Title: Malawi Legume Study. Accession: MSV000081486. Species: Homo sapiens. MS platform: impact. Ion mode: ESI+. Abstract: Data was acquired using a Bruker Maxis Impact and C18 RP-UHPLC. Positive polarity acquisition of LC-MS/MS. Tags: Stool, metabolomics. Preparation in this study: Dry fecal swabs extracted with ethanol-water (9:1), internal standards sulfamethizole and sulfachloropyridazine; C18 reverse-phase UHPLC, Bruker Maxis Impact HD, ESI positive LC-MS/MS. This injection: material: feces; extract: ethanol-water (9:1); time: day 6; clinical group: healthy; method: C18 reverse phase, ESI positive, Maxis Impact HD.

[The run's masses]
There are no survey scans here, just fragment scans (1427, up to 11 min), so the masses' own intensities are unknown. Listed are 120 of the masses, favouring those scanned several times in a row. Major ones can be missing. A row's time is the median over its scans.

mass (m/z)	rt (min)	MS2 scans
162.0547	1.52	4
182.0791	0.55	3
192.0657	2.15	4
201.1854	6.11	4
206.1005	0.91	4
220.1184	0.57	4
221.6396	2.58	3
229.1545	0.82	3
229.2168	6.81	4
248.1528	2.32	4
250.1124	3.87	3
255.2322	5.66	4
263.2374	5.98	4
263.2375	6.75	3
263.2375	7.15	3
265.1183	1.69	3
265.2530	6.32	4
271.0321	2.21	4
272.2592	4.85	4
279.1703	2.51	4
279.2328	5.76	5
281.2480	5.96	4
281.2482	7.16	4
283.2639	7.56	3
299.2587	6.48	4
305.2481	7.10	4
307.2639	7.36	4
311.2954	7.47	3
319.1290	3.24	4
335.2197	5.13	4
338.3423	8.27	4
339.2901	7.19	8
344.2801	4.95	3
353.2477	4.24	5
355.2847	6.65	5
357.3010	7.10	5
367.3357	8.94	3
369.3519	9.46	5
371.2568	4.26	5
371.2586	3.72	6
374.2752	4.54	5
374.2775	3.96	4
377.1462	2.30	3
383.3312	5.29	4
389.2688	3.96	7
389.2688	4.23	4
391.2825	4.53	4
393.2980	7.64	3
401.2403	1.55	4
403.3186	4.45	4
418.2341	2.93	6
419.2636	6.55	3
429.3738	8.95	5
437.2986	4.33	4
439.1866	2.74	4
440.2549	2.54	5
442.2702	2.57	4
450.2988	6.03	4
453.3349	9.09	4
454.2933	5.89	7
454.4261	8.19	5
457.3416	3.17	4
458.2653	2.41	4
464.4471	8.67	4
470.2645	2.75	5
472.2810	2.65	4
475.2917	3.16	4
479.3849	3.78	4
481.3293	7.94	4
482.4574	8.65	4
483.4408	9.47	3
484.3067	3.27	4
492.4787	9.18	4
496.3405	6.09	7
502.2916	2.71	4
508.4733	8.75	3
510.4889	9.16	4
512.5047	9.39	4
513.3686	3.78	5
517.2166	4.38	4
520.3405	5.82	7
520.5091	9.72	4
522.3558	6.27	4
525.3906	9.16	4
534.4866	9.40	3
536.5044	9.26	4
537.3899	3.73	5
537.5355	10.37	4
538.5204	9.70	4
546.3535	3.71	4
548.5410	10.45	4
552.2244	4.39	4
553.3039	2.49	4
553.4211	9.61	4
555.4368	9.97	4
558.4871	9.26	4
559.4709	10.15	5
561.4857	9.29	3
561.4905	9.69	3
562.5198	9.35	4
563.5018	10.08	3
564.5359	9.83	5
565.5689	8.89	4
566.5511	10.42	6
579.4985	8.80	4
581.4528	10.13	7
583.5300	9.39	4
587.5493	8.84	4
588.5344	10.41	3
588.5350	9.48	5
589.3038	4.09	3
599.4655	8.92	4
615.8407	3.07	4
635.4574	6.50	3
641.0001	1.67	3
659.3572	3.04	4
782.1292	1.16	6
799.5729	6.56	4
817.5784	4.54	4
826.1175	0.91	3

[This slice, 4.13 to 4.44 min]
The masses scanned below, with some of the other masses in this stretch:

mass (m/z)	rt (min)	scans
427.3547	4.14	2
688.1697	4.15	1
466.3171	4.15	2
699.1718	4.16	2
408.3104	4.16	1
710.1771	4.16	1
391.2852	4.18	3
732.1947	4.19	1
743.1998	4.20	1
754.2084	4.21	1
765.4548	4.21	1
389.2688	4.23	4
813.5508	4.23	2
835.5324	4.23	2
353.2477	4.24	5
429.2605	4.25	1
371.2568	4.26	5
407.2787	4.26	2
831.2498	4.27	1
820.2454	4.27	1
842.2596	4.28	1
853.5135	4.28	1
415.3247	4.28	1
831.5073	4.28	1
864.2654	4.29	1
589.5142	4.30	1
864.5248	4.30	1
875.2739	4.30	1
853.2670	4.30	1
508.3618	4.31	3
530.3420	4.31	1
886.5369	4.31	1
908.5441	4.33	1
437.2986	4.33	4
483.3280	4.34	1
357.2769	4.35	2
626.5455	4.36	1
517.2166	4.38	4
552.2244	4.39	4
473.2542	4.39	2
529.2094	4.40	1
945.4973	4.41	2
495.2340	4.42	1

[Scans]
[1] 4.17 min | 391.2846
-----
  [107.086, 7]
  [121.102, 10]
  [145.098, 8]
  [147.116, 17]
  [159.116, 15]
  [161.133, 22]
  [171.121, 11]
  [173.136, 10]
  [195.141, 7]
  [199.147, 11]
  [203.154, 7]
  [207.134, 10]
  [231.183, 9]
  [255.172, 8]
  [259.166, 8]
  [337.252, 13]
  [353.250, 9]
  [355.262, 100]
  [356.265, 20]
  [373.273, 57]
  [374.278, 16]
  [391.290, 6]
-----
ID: Ion formula C24H39O4+; adduct and structure open.

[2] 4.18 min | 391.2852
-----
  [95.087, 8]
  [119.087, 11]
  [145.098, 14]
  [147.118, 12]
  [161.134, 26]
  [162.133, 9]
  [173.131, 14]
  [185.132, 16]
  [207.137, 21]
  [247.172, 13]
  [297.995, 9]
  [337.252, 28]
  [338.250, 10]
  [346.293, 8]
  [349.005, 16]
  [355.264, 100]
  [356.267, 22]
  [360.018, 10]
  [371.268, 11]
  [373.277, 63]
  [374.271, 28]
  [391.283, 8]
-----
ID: Ion formula C24H39O4+; adduct and structure open.

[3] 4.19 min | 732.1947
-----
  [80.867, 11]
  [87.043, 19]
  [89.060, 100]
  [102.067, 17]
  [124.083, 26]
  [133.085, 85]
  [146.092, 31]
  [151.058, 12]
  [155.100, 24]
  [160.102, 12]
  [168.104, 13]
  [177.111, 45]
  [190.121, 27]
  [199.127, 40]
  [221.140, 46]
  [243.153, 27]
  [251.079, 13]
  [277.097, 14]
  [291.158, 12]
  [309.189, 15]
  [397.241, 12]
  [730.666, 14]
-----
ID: Best ion formula, uncertain: C37H34NO15+. This scan alone may not settle the call.

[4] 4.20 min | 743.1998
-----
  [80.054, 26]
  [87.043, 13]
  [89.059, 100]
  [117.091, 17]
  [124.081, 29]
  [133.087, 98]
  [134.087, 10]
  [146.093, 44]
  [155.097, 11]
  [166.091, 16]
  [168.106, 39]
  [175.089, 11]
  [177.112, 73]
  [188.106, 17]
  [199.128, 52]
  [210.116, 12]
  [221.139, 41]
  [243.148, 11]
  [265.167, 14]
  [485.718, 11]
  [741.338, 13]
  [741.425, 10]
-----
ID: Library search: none. No formula scored well. Low-mass fragments fit 89.059 C4H9O2+. Often a marker: 89.059 (polyethylene glycol unit); isomers are possible.

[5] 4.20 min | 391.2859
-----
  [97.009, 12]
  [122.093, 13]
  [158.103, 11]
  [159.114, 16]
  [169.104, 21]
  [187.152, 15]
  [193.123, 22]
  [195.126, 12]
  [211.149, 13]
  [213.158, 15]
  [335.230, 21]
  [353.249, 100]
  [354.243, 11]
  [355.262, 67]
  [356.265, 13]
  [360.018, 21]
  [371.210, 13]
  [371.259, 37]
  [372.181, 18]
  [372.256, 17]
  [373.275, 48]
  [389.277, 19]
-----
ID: Best ion formula, uncertain: C24H39O4+. Much of the strong signal is not assigned to this ion.

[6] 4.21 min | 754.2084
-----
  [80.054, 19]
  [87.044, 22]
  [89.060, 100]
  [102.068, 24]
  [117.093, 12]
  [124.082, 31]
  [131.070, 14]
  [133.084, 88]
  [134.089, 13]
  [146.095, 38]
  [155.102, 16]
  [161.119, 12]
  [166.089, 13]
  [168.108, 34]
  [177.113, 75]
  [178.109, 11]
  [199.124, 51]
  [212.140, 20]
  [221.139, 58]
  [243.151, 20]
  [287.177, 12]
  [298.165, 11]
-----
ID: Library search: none. No formula scored well. Low-mass fragments fit 89.060 C4H9O2+, 87.044 C4H7O2+. Often a marker: 89.060 (polyethylene glycol unit); isomers are possible.

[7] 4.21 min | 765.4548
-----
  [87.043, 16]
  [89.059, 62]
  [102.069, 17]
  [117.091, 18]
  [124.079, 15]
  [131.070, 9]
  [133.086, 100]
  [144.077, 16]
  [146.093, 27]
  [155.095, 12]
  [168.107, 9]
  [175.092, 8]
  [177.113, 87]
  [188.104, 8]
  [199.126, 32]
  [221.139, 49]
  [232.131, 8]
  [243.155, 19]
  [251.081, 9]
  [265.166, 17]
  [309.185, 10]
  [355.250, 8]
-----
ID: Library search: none. No formula scored well. Low-mass fragments fit 117.091 C6H13O2+, 89.059 C4H9O2+. Often a marker: 89.059 (polyethylene glycol unit); isomers are possible.

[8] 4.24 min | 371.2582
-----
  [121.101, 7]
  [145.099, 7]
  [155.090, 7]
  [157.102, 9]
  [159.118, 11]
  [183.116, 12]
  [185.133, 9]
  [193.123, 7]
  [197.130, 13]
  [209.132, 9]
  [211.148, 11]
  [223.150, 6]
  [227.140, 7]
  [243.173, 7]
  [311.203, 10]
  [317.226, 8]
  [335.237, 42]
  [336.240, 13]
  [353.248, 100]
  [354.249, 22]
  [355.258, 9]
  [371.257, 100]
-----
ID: C24H35O3+; most likely C24H38O5 as [M+H-2H2O]+. No structure assigned. Confidence 0.72. Class: Steroids and steroid derivatives.
Chance of each structure:
7-Ketodeoxycholic acid, CC(CCC(=O)O)C1CCC2C3C(=O)CC4CC(O)CCC4(C)C3CC(O)C12C as [M+H-2H2O]+: 16%
3-Oxo-5beta-chola-7,9(11)-dien-24-oic Acid, CC(CCC(=O)O)C1CCC2C3=CCC4CC(=O)CCC4(C)C3=CCC21C as [M+H]+: 3%
not listed: 81%
Annotated peaks:
371.257 precursor
353.248 C24H33O2+ (H2O lost)
335.237 C24H31O+ (2 H2O lost)
317.226 C24H29+ (3 H2O lost)
211.148 C16H19+
209.132 C16H17+
193.123 C12H17O2+
185.133 C14H17+
183.116 C14H15+
157.102 C12H13+
121.101 C9H13+

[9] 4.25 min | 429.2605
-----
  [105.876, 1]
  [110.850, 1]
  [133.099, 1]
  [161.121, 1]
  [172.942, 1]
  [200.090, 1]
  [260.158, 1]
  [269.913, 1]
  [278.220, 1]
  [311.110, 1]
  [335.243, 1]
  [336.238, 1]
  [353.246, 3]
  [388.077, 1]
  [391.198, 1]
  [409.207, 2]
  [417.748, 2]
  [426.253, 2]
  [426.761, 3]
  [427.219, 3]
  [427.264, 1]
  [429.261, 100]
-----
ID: Best ion formula, uncertain: C24H38NaO5+. This scan alone may not settle the call.

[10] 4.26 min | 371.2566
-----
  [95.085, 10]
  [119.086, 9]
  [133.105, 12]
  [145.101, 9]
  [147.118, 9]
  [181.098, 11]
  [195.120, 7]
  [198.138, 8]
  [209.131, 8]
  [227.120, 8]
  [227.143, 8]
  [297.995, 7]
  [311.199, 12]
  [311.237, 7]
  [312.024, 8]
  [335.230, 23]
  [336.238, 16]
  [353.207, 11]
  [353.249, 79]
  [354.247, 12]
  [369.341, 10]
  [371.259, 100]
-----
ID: Ion formula C24H35O3+; adduct and structure open. This scan alone may not settle the call.

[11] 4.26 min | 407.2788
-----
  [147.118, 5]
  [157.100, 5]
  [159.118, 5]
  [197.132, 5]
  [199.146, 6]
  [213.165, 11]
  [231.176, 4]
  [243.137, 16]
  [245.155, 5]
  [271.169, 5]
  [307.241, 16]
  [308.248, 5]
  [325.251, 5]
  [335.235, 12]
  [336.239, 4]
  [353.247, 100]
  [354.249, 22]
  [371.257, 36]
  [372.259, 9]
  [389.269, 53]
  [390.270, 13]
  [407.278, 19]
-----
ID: Appears at about the same time as scan 8, and the two masses fit one molecule, C24H38O5, as [M+H-2H2O]+ there and [M+H]+ here. That would make the ion C24H39O5+.
Annotated peaks:
407.278 precursor
389.269 C24H37O4+ (H2O lost)
371.257 C24H35O3+ (2 H2O lost)
353.247 C24H33O2+ (3 H2O lost)
307.241 C23H31+
197.132 C15H17+
159.118 C12H15+
157.100 C12H13+
147.118 C11H15+

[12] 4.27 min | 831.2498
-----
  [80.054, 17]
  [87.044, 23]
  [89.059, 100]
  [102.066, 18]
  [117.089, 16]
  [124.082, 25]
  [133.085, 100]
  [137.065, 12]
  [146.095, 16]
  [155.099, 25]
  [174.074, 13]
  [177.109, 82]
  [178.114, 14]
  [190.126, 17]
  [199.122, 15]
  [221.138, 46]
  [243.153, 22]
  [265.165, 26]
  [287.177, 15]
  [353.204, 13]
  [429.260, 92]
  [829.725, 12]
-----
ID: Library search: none. No formula scored well. Low-mass fragments fit 102.066 C3H8N3O+, 89.059 C4H9O2+, 87.044 C4H7O2+. Often a marker: 89.059 (polyethylene glycol unit); isomers are possible.

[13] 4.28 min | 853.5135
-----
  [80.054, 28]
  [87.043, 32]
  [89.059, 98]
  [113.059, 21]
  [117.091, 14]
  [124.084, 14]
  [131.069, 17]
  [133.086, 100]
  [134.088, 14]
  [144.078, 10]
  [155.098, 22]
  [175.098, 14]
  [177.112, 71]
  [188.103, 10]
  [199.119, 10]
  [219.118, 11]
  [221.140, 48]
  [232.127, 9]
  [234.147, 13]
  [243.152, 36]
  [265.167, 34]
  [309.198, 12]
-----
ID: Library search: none. No formula scored well. Low-mass fragments fit 133.086 C6H13O3+, 117.091 C6H13O2+, 89.059 C4H9O2+. Often a marker: 133.086 (polyethylene glycol unit), 89.059 (polyethylene glycol unit); isomers are possible.

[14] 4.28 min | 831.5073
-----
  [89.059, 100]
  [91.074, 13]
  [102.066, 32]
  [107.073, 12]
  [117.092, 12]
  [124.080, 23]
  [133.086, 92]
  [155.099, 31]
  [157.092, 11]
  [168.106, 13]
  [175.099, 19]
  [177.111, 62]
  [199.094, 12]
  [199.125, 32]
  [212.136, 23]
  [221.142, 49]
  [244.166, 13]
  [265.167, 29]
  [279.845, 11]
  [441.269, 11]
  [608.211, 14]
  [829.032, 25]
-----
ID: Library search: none. No formula scored well. Low-mass fragments fit 102.066 C3H8N3O+, 89.059 C4H9O2+. Often a marker: 89.059 (polyethylene glycol unit); isomers are possible.

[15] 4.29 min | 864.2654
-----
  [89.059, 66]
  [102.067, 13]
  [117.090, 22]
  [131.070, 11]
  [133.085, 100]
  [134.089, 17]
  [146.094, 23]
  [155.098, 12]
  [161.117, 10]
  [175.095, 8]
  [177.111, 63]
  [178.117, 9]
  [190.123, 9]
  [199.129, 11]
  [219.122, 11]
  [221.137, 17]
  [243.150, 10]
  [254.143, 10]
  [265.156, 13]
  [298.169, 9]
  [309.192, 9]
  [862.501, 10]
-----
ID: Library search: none. No formula scored well. Low-mass fragments fit 161.117 C8H17O3+, 131.070 C6H11O3+, 89.059 C4H9O2+. Often a marker: 89.059 (polyethylene glycol unit); isomers are possible.

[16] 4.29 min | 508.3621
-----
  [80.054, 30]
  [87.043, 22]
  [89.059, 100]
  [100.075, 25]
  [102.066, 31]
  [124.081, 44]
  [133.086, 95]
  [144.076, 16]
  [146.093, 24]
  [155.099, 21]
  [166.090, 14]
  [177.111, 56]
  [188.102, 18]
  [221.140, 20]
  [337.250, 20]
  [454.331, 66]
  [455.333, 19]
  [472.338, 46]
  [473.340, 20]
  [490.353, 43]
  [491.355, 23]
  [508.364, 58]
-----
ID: Ion formula C29H50NO6+; adduct and structure open. This scan alone may not settle the call.

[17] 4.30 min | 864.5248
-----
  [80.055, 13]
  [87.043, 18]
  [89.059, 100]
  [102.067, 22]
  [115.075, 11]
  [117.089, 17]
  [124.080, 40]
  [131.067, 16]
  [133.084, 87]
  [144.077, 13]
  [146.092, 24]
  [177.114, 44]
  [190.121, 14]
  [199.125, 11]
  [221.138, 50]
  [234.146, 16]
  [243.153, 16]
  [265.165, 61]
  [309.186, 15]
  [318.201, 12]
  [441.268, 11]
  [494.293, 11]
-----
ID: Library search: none. No formula scored well. Low-mass fragments fit 146.092 C5H12N3O2+, 144.077 C5H10N3O2+.

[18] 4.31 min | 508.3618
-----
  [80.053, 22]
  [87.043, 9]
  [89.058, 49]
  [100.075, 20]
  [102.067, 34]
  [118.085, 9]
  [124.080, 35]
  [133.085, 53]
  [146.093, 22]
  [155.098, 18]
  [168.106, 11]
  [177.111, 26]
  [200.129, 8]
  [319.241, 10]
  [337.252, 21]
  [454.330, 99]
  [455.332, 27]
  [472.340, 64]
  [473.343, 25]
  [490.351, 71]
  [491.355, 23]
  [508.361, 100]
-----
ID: Ion formula C29H50NO6+; adduct and structure open. This scan alone may not settle the call. Confidence 0.93.
Annotated peaks:
508.361 precursor
490.351 C29H48NO5+ (H2O lost)
472.340 C29H46NO4+ (2 H2O lost)
200.129 C10H18NO3+

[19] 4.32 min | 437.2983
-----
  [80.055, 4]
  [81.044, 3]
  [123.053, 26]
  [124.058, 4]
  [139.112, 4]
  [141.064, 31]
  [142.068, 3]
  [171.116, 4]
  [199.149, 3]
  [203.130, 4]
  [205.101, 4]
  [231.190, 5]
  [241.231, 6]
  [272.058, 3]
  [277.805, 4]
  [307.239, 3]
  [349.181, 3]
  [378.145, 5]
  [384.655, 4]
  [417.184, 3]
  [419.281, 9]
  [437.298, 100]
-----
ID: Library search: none. No formula scored well. Low-mass fragments fit 139.112 C9H15O+.

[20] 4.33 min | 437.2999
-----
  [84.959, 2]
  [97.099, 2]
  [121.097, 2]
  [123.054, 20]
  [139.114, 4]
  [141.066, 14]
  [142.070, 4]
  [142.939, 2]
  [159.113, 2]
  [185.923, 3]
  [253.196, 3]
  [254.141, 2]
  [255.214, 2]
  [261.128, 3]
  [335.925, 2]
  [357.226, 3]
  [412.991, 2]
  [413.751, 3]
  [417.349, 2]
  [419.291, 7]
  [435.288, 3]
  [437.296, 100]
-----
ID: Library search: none. No formula scored well. Low-mass fragments fit 159.113 C7H15N2O2+, 141.066 C6H9N2O2+, 121.097 C4H13N2O2+.

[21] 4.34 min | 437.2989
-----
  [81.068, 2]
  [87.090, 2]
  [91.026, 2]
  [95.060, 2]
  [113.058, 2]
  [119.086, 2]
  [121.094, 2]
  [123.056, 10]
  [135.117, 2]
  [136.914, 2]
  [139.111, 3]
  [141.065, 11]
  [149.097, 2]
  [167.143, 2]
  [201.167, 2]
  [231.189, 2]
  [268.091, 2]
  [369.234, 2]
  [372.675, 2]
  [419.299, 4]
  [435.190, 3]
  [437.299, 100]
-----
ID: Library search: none. No formula scored well. Low-mass fragments fit 149.097 C10H13O+, 135.117 C10H15+, 119.086 C9H11+.

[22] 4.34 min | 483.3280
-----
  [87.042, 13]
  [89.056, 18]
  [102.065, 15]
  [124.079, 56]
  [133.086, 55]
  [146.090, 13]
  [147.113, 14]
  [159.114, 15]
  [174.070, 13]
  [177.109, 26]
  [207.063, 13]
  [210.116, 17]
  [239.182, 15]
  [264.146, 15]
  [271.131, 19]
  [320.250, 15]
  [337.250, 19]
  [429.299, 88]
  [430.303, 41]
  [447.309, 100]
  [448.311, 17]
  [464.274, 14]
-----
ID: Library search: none. No formula scored well. Mass differences fit 2 H2O to 447.309. Low-mass fragments fit 147.113 C6H15N2O2+.

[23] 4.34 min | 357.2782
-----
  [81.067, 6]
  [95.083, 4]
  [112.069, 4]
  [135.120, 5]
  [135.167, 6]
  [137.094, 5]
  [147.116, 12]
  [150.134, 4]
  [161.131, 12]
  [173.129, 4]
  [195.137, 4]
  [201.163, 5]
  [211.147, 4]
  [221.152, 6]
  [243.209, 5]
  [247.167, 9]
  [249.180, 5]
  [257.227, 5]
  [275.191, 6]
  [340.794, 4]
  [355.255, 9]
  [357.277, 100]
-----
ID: Best ion formula, uncertain: C24H37O2+.

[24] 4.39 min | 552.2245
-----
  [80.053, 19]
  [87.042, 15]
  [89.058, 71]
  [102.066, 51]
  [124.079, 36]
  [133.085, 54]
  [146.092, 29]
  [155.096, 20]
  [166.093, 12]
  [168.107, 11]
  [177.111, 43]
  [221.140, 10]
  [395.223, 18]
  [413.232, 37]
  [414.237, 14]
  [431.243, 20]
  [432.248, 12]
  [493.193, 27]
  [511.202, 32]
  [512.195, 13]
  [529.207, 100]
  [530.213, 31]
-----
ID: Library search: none. No formula scored well. Low-mass fragments fit 146.092 C5H12N3O2+, 102.066 C3H8N3O+.

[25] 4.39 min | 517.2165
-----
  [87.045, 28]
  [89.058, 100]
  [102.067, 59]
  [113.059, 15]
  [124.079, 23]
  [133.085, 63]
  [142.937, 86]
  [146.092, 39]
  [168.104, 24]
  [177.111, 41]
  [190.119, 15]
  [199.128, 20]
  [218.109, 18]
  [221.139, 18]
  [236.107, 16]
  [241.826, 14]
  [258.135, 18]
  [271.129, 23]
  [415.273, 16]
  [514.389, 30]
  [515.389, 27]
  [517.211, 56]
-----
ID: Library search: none. No formula scored well. Low-mass fragments fit 146.092 C5H12N3O2+.

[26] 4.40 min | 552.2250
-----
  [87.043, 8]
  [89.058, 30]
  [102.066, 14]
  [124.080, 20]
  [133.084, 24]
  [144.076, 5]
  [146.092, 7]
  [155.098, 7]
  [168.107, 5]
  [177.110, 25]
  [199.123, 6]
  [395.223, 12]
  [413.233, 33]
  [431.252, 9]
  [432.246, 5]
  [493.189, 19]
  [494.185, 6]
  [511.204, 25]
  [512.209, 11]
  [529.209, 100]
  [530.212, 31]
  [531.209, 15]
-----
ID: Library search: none. No formula scored well. Low-mass fragments fit 146.092 C5H12N3O2+, 102.066 C3H8N3O+.

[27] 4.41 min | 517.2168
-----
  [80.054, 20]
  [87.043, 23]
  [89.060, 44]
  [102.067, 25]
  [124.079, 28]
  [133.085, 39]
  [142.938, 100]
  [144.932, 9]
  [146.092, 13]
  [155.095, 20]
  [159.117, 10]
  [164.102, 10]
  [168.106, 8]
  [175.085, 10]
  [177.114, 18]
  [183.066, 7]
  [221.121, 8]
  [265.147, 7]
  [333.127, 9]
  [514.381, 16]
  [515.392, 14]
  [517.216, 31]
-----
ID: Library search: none. No formula scored well. Low-mass fragments fit 159.117 C12H15+, 146.092 C5H12N3O2+, 89.060 C4H9O2+. Often a marker: 89.060 (polyethylene glycol unit); isomers are possible.

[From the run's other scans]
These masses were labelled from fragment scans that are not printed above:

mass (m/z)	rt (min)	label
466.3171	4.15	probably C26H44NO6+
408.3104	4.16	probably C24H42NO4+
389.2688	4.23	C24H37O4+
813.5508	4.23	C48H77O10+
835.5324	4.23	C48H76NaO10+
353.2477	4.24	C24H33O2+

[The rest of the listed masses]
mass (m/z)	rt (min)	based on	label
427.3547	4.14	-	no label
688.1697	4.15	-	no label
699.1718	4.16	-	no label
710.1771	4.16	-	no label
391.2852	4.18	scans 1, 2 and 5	probably C24H39O4+
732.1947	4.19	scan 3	tentatively C37H34NO15+
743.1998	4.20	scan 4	no label
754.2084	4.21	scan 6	no label
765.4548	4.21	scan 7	no label
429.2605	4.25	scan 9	tentatively C24H38NaO5+
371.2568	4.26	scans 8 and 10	probably C24H38O5 [M+H-2H2O]+
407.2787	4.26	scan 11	probably C24H39O5+
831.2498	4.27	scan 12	no label
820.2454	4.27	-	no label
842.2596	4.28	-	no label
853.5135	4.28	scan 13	no label
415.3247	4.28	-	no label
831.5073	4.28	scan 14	no label
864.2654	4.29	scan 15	no label
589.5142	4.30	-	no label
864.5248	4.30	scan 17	no label
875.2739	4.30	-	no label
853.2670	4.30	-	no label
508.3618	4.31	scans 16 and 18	probably C29H50NO6+
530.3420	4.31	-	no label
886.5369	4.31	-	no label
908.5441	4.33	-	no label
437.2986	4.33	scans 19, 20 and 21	no label
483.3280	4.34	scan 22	no label
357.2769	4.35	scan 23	tentatively C24H37O2+
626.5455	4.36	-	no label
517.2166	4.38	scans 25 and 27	no label
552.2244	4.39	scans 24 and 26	no label
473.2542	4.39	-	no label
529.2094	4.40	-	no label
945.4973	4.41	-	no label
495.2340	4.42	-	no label